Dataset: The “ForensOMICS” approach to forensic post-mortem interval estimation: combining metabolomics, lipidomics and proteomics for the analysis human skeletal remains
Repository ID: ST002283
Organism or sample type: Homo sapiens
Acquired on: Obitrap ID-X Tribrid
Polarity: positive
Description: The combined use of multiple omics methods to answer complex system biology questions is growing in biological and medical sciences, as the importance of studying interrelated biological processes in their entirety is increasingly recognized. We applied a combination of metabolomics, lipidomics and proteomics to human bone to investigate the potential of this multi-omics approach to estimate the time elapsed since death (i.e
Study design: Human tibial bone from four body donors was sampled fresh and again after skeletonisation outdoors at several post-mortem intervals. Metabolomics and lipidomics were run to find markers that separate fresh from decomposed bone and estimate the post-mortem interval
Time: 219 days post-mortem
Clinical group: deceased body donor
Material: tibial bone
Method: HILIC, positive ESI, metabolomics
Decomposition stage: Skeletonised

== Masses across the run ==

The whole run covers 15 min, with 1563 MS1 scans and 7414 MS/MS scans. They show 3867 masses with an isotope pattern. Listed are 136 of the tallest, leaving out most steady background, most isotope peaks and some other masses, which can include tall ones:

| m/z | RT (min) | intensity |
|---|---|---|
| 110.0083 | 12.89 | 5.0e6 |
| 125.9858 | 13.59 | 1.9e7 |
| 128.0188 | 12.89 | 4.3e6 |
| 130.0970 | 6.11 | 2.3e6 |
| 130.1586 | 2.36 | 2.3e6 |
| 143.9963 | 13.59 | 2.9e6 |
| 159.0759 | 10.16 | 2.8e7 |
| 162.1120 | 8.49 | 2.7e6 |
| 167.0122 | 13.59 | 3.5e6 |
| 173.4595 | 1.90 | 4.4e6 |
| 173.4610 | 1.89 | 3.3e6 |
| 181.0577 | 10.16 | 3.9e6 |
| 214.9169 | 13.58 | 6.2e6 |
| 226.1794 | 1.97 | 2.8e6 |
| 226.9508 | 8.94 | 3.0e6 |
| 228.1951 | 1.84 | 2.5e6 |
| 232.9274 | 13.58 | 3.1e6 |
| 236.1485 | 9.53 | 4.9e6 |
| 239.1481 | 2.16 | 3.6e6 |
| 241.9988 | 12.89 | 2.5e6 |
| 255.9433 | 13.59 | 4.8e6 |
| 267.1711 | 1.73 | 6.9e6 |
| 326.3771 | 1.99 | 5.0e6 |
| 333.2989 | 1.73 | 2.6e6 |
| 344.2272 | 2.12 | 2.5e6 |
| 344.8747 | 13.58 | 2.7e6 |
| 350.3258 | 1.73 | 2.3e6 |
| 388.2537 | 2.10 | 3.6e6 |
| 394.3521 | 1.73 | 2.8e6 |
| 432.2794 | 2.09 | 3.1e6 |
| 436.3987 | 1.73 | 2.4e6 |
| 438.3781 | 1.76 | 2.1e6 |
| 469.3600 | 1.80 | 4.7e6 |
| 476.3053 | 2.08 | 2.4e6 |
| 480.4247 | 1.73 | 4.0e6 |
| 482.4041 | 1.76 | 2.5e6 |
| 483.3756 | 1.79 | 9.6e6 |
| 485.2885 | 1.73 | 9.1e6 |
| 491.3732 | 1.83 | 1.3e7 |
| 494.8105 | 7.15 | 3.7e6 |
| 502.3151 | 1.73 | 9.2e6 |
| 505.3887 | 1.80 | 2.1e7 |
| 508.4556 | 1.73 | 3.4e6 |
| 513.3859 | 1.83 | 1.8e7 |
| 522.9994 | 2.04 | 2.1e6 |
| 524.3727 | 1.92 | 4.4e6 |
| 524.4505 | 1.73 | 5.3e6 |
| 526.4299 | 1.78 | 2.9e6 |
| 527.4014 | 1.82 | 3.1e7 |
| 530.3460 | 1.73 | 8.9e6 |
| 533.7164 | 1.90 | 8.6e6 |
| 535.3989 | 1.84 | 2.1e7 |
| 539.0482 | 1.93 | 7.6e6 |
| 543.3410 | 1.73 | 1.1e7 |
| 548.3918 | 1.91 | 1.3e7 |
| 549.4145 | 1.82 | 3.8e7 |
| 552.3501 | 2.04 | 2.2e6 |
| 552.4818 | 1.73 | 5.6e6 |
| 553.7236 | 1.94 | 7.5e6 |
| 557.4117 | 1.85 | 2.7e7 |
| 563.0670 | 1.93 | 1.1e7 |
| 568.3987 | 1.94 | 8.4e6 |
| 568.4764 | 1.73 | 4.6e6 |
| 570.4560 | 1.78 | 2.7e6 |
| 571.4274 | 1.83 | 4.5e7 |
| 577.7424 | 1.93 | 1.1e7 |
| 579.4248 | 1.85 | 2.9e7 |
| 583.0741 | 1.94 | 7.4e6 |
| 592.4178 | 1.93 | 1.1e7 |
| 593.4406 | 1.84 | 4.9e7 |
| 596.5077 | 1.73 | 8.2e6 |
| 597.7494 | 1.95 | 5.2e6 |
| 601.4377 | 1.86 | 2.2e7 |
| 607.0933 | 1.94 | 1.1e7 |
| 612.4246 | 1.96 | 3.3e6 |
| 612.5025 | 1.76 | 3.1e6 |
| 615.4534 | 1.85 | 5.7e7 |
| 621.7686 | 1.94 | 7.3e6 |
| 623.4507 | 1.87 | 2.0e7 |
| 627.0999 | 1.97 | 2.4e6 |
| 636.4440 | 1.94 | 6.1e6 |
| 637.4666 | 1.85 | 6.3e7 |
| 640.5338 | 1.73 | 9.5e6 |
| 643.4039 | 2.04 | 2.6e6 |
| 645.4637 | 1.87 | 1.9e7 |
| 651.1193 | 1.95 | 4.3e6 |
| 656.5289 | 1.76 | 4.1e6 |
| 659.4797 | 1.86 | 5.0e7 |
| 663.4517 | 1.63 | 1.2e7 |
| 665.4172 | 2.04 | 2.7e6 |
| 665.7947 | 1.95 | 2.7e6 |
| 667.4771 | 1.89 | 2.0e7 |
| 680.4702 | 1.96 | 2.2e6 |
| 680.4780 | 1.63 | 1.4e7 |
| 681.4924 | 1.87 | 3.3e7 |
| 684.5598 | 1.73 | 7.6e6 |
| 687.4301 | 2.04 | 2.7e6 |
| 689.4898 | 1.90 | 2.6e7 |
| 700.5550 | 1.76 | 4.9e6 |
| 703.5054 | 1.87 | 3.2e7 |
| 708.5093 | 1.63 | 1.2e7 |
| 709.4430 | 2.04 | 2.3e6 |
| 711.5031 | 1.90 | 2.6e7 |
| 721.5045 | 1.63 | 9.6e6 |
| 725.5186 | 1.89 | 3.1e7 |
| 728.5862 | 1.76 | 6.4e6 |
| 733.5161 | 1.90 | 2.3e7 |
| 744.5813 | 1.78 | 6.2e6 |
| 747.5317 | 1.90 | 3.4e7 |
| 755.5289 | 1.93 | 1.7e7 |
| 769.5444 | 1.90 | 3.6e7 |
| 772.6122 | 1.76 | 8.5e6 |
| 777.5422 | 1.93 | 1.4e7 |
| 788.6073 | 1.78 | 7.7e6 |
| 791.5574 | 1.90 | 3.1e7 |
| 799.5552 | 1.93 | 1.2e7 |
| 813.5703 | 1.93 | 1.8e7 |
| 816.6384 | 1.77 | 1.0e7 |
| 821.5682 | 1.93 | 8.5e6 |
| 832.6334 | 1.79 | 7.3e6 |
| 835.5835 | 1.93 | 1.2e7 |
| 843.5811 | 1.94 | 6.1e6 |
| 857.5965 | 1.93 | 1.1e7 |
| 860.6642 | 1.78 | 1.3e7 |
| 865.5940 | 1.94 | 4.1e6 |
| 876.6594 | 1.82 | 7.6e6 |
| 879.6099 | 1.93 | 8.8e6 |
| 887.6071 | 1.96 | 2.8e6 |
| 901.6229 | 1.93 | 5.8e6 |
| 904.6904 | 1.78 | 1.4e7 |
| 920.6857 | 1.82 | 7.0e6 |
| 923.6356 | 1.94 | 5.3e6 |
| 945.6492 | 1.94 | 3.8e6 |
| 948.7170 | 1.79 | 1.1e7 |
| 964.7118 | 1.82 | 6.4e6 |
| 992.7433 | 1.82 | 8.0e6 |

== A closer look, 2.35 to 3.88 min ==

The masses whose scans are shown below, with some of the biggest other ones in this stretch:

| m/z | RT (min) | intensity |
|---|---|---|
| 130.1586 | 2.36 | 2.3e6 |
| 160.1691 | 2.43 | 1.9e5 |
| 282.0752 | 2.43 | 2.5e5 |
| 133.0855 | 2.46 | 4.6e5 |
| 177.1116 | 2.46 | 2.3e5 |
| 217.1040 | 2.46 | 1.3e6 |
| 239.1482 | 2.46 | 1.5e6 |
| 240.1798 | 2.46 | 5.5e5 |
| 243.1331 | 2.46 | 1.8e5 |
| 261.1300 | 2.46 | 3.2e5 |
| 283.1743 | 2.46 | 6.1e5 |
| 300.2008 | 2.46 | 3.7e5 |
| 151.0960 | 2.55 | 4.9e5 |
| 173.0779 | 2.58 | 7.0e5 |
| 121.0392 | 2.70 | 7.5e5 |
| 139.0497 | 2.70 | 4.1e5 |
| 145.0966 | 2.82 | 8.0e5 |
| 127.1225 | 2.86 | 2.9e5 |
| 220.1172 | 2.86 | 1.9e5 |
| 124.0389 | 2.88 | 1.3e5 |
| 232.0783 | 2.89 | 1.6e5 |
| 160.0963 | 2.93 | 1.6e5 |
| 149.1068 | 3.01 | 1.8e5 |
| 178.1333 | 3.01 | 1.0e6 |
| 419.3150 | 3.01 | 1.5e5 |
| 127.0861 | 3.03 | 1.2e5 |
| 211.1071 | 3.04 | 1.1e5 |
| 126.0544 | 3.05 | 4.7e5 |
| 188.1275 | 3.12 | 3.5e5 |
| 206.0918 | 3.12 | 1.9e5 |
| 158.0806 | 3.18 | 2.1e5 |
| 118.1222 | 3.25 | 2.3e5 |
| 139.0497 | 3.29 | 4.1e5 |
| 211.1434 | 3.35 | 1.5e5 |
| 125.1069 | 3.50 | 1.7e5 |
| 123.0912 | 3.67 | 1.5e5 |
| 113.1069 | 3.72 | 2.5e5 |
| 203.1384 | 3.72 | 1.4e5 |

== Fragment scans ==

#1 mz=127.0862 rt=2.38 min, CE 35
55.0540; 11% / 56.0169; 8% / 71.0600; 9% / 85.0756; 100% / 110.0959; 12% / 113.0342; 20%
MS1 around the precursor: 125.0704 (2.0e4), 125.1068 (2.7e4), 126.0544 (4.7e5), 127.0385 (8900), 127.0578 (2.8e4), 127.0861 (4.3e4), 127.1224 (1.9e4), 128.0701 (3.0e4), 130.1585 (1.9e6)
C6H11N2O+; most likely C6H10N2O as [M+H]+. No structure assigned. This scan alone may not settle the call. Confidence 0.84. The spectrum may be mixed.
Peaks: 55.0540 C4H7+ (loss of C2H4N2O) | 71.0600 C3H7N2+ (loss of C3H4O) | 85.0756 C4H9N2+ (loss of C2H2O)

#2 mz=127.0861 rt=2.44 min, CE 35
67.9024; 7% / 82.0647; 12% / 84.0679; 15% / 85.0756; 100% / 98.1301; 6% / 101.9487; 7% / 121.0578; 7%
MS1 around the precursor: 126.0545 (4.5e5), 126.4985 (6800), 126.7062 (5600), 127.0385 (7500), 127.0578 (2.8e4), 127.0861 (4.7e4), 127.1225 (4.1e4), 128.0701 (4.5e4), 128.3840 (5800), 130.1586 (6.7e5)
C6H11N2O+; most likely C6H10N2O as [M+H]+. No structure assigned. Confidence 0.91.
Peaks: 82.0647 C5H8N+ (loss of CH3NO) | 85.0756 C4H9N2+ (loss of C2H2O)

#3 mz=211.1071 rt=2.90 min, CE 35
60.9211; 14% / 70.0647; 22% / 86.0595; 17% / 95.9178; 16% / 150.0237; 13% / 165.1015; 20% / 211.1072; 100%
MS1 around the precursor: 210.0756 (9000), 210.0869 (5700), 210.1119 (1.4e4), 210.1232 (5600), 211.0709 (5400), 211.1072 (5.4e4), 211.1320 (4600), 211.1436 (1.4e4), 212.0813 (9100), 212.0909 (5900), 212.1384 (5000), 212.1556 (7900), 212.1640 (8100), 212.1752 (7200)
Best ion formula, uncertain: C10H15N2O3+. Confidence 0.79.
Structure candidates for C10H14N2O3 [M+H]+, most likely first: Cyclic-Pro-hyp, O=C1C2CC(O)CN2C(=O)C2CCCN12 0.20 | 9-cyclopropyl-2-oxa-6,9-diazaspiro[4.5]decane-7,10-dione, O=C1CN(C2CC2)C(=O)C2(CCOC2)N1 0.07 | Pelopurin A, O=C1C2CCCN2C(=O)C2(O)CCCN12 0.05 | not listed 0.68
Peaks: 70.0647 C4H8N+ | 86.0595 C4H8NO+ | 165.1015 C9H13N2O+ (loss of CH2O2) | 211.1072 C10H15N2O3+ (precursor)

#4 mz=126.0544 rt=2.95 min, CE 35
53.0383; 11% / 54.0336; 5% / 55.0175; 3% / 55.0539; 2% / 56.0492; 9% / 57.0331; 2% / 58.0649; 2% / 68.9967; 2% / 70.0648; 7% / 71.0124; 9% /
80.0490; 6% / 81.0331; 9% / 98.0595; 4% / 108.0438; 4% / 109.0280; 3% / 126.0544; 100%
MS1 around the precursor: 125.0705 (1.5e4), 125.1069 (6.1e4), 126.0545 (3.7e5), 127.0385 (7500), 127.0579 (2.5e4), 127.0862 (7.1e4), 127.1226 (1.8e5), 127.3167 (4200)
The ion is C6H8NO2+. Confidence 1.00.
Peaks: 53.0383 C4H5+ (loss of C2H3NO2) | 54.0336 C3H4N+ (loss of C3H4O2) | 55.0175 C3H3O+ (loss of C3H5NO) | 55.0539 C4H7+ (loss of C2HNO2) | 56.0492 C3H6N+ (loss of C3H2O2) | 57.0331 C3H5O+ (loss of C3H3NO) | 68.9967 C3HO2+ (loss of C3H7N) | 70.0648 C4H8N+ (loss of C2O2) | 71.0124 C3H3O2+ (loss of C3H5N) | 80.0490 C5H6N+ (loss of CH2O2) | 81.0331 C5H5O+ (loss of CH3NO) | 98.0595 C5H8NO+ (loss of CO) | 108.0438 C6H6NO+ (loss of H2O) | 109.0280 C6H5O2+ (loss of NH3) | 126.0544 C6H8NO2+ (precursor)

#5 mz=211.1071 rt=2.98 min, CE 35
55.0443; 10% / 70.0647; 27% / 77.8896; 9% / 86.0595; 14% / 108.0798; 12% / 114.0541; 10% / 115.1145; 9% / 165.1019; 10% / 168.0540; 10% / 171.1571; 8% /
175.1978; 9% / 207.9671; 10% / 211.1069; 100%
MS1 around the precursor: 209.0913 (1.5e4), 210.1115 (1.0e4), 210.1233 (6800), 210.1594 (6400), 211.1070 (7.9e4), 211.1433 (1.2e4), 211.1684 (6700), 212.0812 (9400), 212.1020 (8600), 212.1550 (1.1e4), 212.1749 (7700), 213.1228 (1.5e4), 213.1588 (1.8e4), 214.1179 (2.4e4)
The ion is C10H15N2O3+. Confidence 0.94. Likely class: Carboxylic acids and derivatives.
Structure candidates for C10H14N2O3 [M+H]+, most likely first: Cyclic-Pro-hyp, O=C1C2CC(O)CN2C(=O)C2CCCN12 0.36 | Pelopurin A, O=C1C2CCCN2C(=O)C2(O)CCCN12 0.05 | not listed 0.59
Peaks: 70.0647 C4H8N+ | 86.0595 C4H8NO+ | 108.0798 C7H10N+ | 114.0541 C5H8NO2+ (loss of C5H7NO) | 165.1019 C9H13N2O+ (loss of CH2O2) | 211.1069 C10H15N2O3+ (precursor)

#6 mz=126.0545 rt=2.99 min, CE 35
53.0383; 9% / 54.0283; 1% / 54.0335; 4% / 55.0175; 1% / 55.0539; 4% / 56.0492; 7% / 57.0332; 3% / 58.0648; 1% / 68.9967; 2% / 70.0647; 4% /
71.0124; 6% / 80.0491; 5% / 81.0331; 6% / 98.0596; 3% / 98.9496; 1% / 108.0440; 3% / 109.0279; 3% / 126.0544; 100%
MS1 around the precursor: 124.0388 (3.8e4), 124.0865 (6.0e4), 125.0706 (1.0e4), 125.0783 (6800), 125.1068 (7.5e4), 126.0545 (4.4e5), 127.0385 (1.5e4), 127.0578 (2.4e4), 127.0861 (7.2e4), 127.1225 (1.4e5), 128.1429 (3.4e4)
The ion is C6H8NO2+. Confidence 1.00.
Peaks: 53.0383 C4H5+ (loss of C2H3NO2) | 54.0335 C3H4N+ (loss of C3H4O2) | 55.0175 C3H3O+ (loss of C3H5NO) | 55.0539 C4H7+ (loss of C2HNO2) | 56.0492 C3H6N+ (loss of C3H2O2) | 57.0332 C3H5O+ (loss of C3H3NO) | 68.9967 C3HO2+ (loss of C3H7N) | 70.0647 C4H8N+ (loss of C2O2) | 71.0124 C3H3O2+ (loss of C3H5N) | 80.0491 C5H6N+ (loss of CH2O2) | 81.0331 C5H5O+ (loss of CH3NO) | 98.0596 C5H8NO+ (loss of CO) | 108.0440 C6H6NO+ (loss of H2O) | 109.0279 C6H5O2+ (loss of NH3) | 126.0544 C6H8NO2+ (precursor)

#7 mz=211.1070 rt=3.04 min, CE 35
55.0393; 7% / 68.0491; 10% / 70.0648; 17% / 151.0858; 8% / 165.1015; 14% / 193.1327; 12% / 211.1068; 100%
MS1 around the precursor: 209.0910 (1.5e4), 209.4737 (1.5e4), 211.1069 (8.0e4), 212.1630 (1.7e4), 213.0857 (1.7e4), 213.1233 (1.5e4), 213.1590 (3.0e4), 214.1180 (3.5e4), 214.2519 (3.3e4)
The ion is C10H15N2O3+. Confidence 0.97. Likely class: Carboxylic acids and derivatives.
Structure candidates for C10H14N2O3 [M+H]+, most likely first: Cyclic-Pro-hyp, O=C1C2CC(O)CN2C(=O)C2CCCN12 0.11 | Pelopurin A, O=C1C2CCCN2C(=O)C2(O)CCCN12 0.03 | not listed 0.86
Peaks: 68.0491 C4H6N+ | 70.0648 C4H8N+ | 151.0858 C8H11N2O+ (loss of C2H4O2) | 165.1015 C9H13N2O+ (loss of CH2O2) | 211.1068 C10H15N2O3+ (precursor)

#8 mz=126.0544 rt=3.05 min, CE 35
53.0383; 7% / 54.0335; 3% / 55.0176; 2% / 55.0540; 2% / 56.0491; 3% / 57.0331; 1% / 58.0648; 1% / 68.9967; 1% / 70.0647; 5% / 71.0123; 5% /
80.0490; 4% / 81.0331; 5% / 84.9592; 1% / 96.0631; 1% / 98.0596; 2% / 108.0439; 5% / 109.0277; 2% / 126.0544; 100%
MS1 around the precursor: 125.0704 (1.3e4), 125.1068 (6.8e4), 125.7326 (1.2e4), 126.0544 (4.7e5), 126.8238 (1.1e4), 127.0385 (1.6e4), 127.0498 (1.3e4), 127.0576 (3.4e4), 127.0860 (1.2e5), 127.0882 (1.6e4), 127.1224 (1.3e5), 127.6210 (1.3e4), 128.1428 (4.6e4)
The ion is C6H8NO2+. Confidence 1.00.
Peaks: 53.0383 C4H5+ (loss of C2H3NO2) | 54.0335 C3H4N+ (loss of C3H4O2) | 55.0176 C3H3O+ (loss of C3H5NO) | 55.0540 C4H7+ (loss of C2HNO2) | 56.0491 C3H6N+ (loss of C3H2O2) | 57.0331 C3H5O+ (loss of C3H3NO) | 68.9967 C3HO2+ (loss of C3H7N) | 70.0647 C4H8N+ (loss of C2O2) | 71.0123 C3H3O2+ (loss of C3H5N) | 80.0490 C5H6N+ (loss of CH2O2) | 81.0331 C5H5O+ (loss of CH3NO) | 98.0596 C5H8NO+ (loss of CO) | 108.0439 C6H6NO+ (loss of H2O) | 109.0277 C6H5O2+ (loss of NH3) | 126.0544 C6H8NO2+ (precursor)

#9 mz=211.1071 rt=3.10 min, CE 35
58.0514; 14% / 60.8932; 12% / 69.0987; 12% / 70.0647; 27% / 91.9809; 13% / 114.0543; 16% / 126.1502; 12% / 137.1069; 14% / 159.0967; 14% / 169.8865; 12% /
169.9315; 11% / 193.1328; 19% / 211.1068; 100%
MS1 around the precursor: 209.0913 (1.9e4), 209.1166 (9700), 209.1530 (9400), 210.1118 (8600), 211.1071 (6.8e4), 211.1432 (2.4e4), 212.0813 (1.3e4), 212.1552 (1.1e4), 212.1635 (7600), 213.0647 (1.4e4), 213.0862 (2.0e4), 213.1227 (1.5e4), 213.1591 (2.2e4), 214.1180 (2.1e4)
The ion is C10H15N2O3+. This scan alone may not settle the call.

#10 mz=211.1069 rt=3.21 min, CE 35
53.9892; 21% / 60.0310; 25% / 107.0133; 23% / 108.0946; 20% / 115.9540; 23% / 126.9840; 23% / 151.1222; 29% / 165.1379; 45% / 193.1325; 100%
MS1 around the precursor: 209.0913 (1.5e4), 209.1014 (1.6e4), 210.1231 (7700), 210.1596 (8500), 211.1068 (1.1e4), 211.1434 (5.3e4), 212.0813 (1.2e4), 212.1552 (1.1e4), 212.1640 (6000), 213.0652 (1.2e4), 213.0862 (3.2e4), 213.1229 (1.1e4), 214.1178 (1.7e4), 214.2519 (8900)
The ion is C10H15N2O3+. This scan alone may not settle the call. The spectrum may be mixed.

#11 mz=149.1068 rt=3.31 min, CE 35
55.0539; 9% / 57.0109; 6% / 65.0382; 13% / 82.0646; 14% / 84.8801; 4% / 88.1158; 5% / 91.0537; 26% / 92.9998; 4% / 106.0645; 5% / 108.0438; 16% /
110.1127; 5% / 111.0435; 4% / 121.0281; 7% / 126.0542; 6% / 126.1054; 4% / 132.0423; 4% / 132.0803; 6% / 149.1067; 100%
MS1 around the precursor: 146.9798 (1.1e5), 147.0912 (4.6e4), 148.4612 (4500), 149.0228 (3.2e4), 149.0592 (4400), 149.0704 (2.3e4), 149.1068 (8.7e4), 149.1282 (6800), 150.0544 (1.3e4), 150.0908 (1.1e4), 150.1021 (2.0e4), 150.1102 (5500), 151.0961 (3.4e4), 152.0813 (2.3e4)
Best ion formula, uncertain: C9H13N2+. This scan alone may not settle the call. Confidence 0.84.
Peaks: 55.0539 C4H7+ (loss of C5H6N2) | 65.0382 C5H5+ (loss of C4H8N2) | 82.0646 C5H8N+ (loss of C4H5N) | 91.0537 C7H7+ (loss of C2H6N2) | 106.0645 C7H8N+ (loss of C2H5N) | 132.0803 C9H10N+ (loss of NH3) | 149.1067 C9H13N2+ (precursor)

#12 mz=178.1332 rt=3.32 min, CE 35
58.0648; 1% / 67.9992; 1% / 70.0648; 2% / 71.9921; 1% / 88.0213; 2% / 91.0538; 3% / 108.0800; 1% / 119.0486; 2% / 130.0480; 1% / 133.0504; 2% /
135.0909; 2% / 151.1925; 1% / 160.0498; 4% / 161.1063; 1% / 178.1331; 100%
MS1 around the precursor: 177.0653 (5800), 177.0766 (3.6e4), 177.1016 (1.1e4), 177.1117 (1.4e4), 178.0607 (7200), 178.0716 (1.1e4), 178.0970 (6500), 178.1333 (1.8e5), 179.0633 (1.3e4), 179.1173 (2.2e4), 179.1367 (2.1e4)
Best ion formula, uncertain: C10H16N3+. This scan alone may not settle the call.

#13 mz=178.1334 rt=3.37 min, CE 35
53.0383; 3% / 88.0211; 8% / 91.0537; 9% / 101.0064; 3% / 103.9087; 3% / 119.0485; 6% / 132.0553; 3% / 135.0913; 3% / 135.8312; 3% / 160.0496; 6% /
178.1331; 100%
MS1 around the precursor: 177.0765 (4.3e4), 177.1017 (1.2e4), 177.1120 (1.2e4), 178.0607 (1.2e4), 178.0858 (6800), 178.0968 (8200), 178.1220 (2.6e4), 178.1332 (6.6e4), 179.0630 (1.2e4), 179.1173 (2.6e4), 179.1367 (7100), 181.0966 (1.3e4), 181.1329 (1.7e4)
The ion is C10H16N3+.

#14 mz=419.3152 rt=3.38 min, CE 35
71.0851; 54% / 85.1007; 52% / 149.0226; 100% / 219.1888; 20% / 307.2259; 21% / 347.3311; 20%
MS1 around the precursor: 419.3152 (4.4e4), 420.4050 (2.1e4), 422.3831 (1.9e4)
[M+H]+ of C26H42O4; probably Diisononyl phthalate, CC(C)CCCCCCOC(=O)c1ccccc1C(=O)OCCCCCCC(C)C or a near isomer. Confidence 0.81. Likely class: Benzene and substituted derivatives.
Structure candidates for C26H42O4 [M+H]+, most likely first: Diisononyl phthalate, CC(C)CCCCCCOC(=O)c1ccccc1C(=O)OCCCCCCC(C)C 0.20 | Bis(3,5,5-trimethylhexyl) phthalate, CC(CCOC(=O)c1ccccc1C(=O)OCCC(C)CC(C)(C)C)CC(C)(C)C 0.09 | bis(2,4-dimethylheptyl) benzene-1,2-dicarboxylate, CCCC(C)CC(C)COC(=O)c1ccccc1C(=O)OCC(C)CC(C)CCC 0.05 | Dinonyl phthalate, CCCCCCCCCOC(=O)c1ccccc1C(=O)OCCCCCCCCC 0.04 | not listed 0.62
Peaks: 71.0851 C5H11+ | 85.1007 C6H13+ | 149.0226 C8H5O3+ | 307.2259 C19H31O3+

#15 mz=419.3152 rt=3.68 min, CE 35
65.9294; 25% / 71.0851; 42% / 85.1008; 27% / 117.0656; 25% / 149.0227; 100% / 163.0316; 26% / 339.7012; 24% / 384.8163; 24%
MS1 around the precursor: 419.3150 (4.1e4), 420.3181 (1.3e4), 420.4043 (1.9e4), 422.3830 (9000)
C26H43O4+; most likely C26H42O4 as [M+H]+. No structure assigned. Confidence 0.74. Likely class: Benzene and substituted derivatives.
Structure candidates for C26H42O4 [M+H]+, most likely first: Diisononyl phthalate, CC(C)CCCCCCOC(=O)c1ccccc1C(=O)OCCCCCCC(C)C 0.18 | Octyl decyl phthalate, CCCCCCCCCCOC(=O)c1ccccc1C(=O)OCCCCCCCC 0.04 | not listed 0.78
Peaks: 71.0851 C5H11+ | 85.1008 C6H13+ | 149.0227 C8H5O3+

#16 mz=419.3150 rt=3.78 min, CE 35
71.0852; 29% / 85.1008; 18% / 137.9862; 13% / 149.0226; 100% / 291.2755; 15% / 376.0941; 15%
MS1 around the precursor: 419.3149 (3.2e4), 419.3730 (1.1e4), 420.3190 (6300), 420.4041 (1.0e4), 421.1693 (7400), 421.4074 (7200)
[M+H]+ of C26H42O4; probably Diisononyl phthalate, CC(C)CCCCCCOC(=O)c1ccccc1C(=O)OCCCCCCC(C)C or a near isomer. Confidence 0.81.
Structure candidates for C26H42O4 [M+H]+, most likely first: Diisononyl phthalate, CC(C)CCCCCCOC(=O)c1ccccc1C(=O)OCCCCCCC(C)C 0.20 | Bis(3,5,5-trimethylhexyl) phthalate, CC(CCOC(=O)c1ccccc1C(=O)OCCC(C)CC(C)(C)C)CC(C)(C)C 0.09 | bis(2,4-dimethylheptyl) benzene-1,2-dicarboxylate, CCCC(C)CC(C)COC(=O)c1ccccc1C(=O)OCC(C)CC(C)CCC 0.05 | Dinonyl phthalate, CCCCCCCCCOC(=O)c1ccccc1C(=O)OCCCCCCCCC 0.04 | not listed 0.62
Peaks: 71.0852 C5H11+ | 85.1008 C6H13+ | 149.0226 C8H5O3+

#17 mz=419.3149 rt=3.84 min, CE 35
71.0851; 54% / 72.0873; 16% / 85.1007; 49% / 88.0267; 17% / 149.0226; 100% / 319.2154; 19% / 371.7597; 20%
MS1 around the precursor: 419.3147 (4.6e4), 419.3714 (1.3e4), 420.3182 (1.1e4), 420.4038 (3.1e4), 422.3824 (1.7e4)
C26H43O4+; most likely C26H42O4 as [M+H]+. No structure assigned. Confidence 0.94. Likely class: Benzene and substituted derivatives.
Peaks: 71.0851 C5H11+ | 85.1007 C6H13+ | 149.0226 C8H5O3+

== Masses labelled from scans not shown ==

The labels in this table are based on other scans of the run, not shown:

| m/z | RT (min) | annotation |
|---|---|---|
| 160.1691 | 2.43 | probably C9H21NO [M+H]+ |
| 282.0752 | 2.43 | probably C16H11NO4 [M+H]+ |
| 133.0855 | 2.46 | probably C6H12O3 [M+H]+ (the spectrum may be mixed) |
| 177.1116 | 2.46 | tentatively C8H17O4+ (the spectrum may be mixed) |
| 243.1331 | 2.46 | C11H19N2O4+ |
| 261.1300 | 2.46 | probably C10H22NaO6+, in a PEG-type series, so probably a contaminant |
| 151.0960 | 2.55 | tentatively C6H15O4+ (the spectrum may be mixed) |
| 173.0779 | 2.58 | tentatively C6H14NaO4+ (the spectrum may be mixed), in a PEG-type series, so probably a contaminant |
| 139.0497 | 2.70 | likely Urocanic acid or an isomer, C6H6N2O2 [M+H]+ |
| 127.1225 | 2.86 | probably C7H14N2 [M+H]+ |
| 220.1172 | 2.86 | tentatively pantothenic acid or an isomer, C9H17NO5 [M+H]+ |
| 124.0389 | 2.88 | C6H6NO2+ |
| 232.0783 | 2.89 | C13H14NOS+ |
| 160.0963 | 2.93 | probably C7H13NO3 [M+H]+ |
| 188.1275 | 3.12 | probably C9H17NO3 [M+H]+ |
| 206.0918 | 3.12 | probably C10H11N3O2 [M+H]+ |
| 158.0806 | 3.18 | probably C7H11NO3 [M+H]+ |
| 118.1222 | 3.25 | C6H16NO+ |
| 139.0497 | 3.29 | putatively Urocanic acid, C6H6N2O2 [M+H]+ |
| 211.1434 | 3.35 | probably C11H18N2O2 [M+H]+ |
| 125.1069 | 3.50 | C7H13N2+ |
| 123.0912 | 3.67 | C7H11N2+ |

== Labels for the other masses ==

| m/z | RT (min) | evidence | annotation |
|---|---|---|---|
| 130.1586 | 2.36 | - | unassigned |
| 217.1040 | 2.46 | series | probably an ethoxylated polymer, one of a series 44.026 Da apart in neutral mass |
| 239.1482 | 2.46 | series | probably an ethoxylated polymer, one of a series 44.026 Da apart in neutral mass |
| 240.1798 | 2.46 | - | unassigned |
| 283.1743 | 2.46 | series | probably an ethoxylated polymer, one of a series 44.026 Da apart in neutral mass |
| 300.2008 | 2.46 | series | probably an ethoxylated polymer, one of a series 44.026 Da apart in neutral mass |
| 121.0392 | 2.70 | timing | probably [M+H-H2O]+ of the molecule that gives 139.0497 (likely Urocanic acid or an isomer) |
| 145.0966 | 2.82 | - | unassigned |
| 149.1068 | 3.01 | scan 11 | tentatively C9H13N2+ |
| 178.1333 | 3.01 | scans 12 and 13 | tentatively C10H16N3+ |
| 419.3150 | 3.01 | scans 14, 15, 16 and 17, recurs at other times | likely Diisononyl phthalate or an isomer, C26H42O4 [M+H]+, usually a lab contaminant (perhaps background, or a peak's tail) |
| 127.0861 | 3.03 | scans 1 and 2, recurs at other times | probably C6H10N2O [M+H]+ (the spectrum may be mixed) (perhaps background, or a peak's tail) |
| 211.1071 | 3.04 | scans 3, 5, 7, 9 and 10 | tentatively C10H15N2O3+ |
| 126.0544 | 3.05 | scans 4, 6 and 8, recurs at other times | C6H8NO2+ (perhaps background, or a peak's tail) |
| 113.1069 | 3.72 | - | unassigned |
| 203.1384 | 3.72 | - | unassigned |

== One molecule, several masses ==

- At 2.70 min, 2 masses probably come from one molecule, likely Urocanic acid or an isomer (C6H6N2O2): 139.0497 [M+H]+ and 121.0392 [M+H-H2O]+.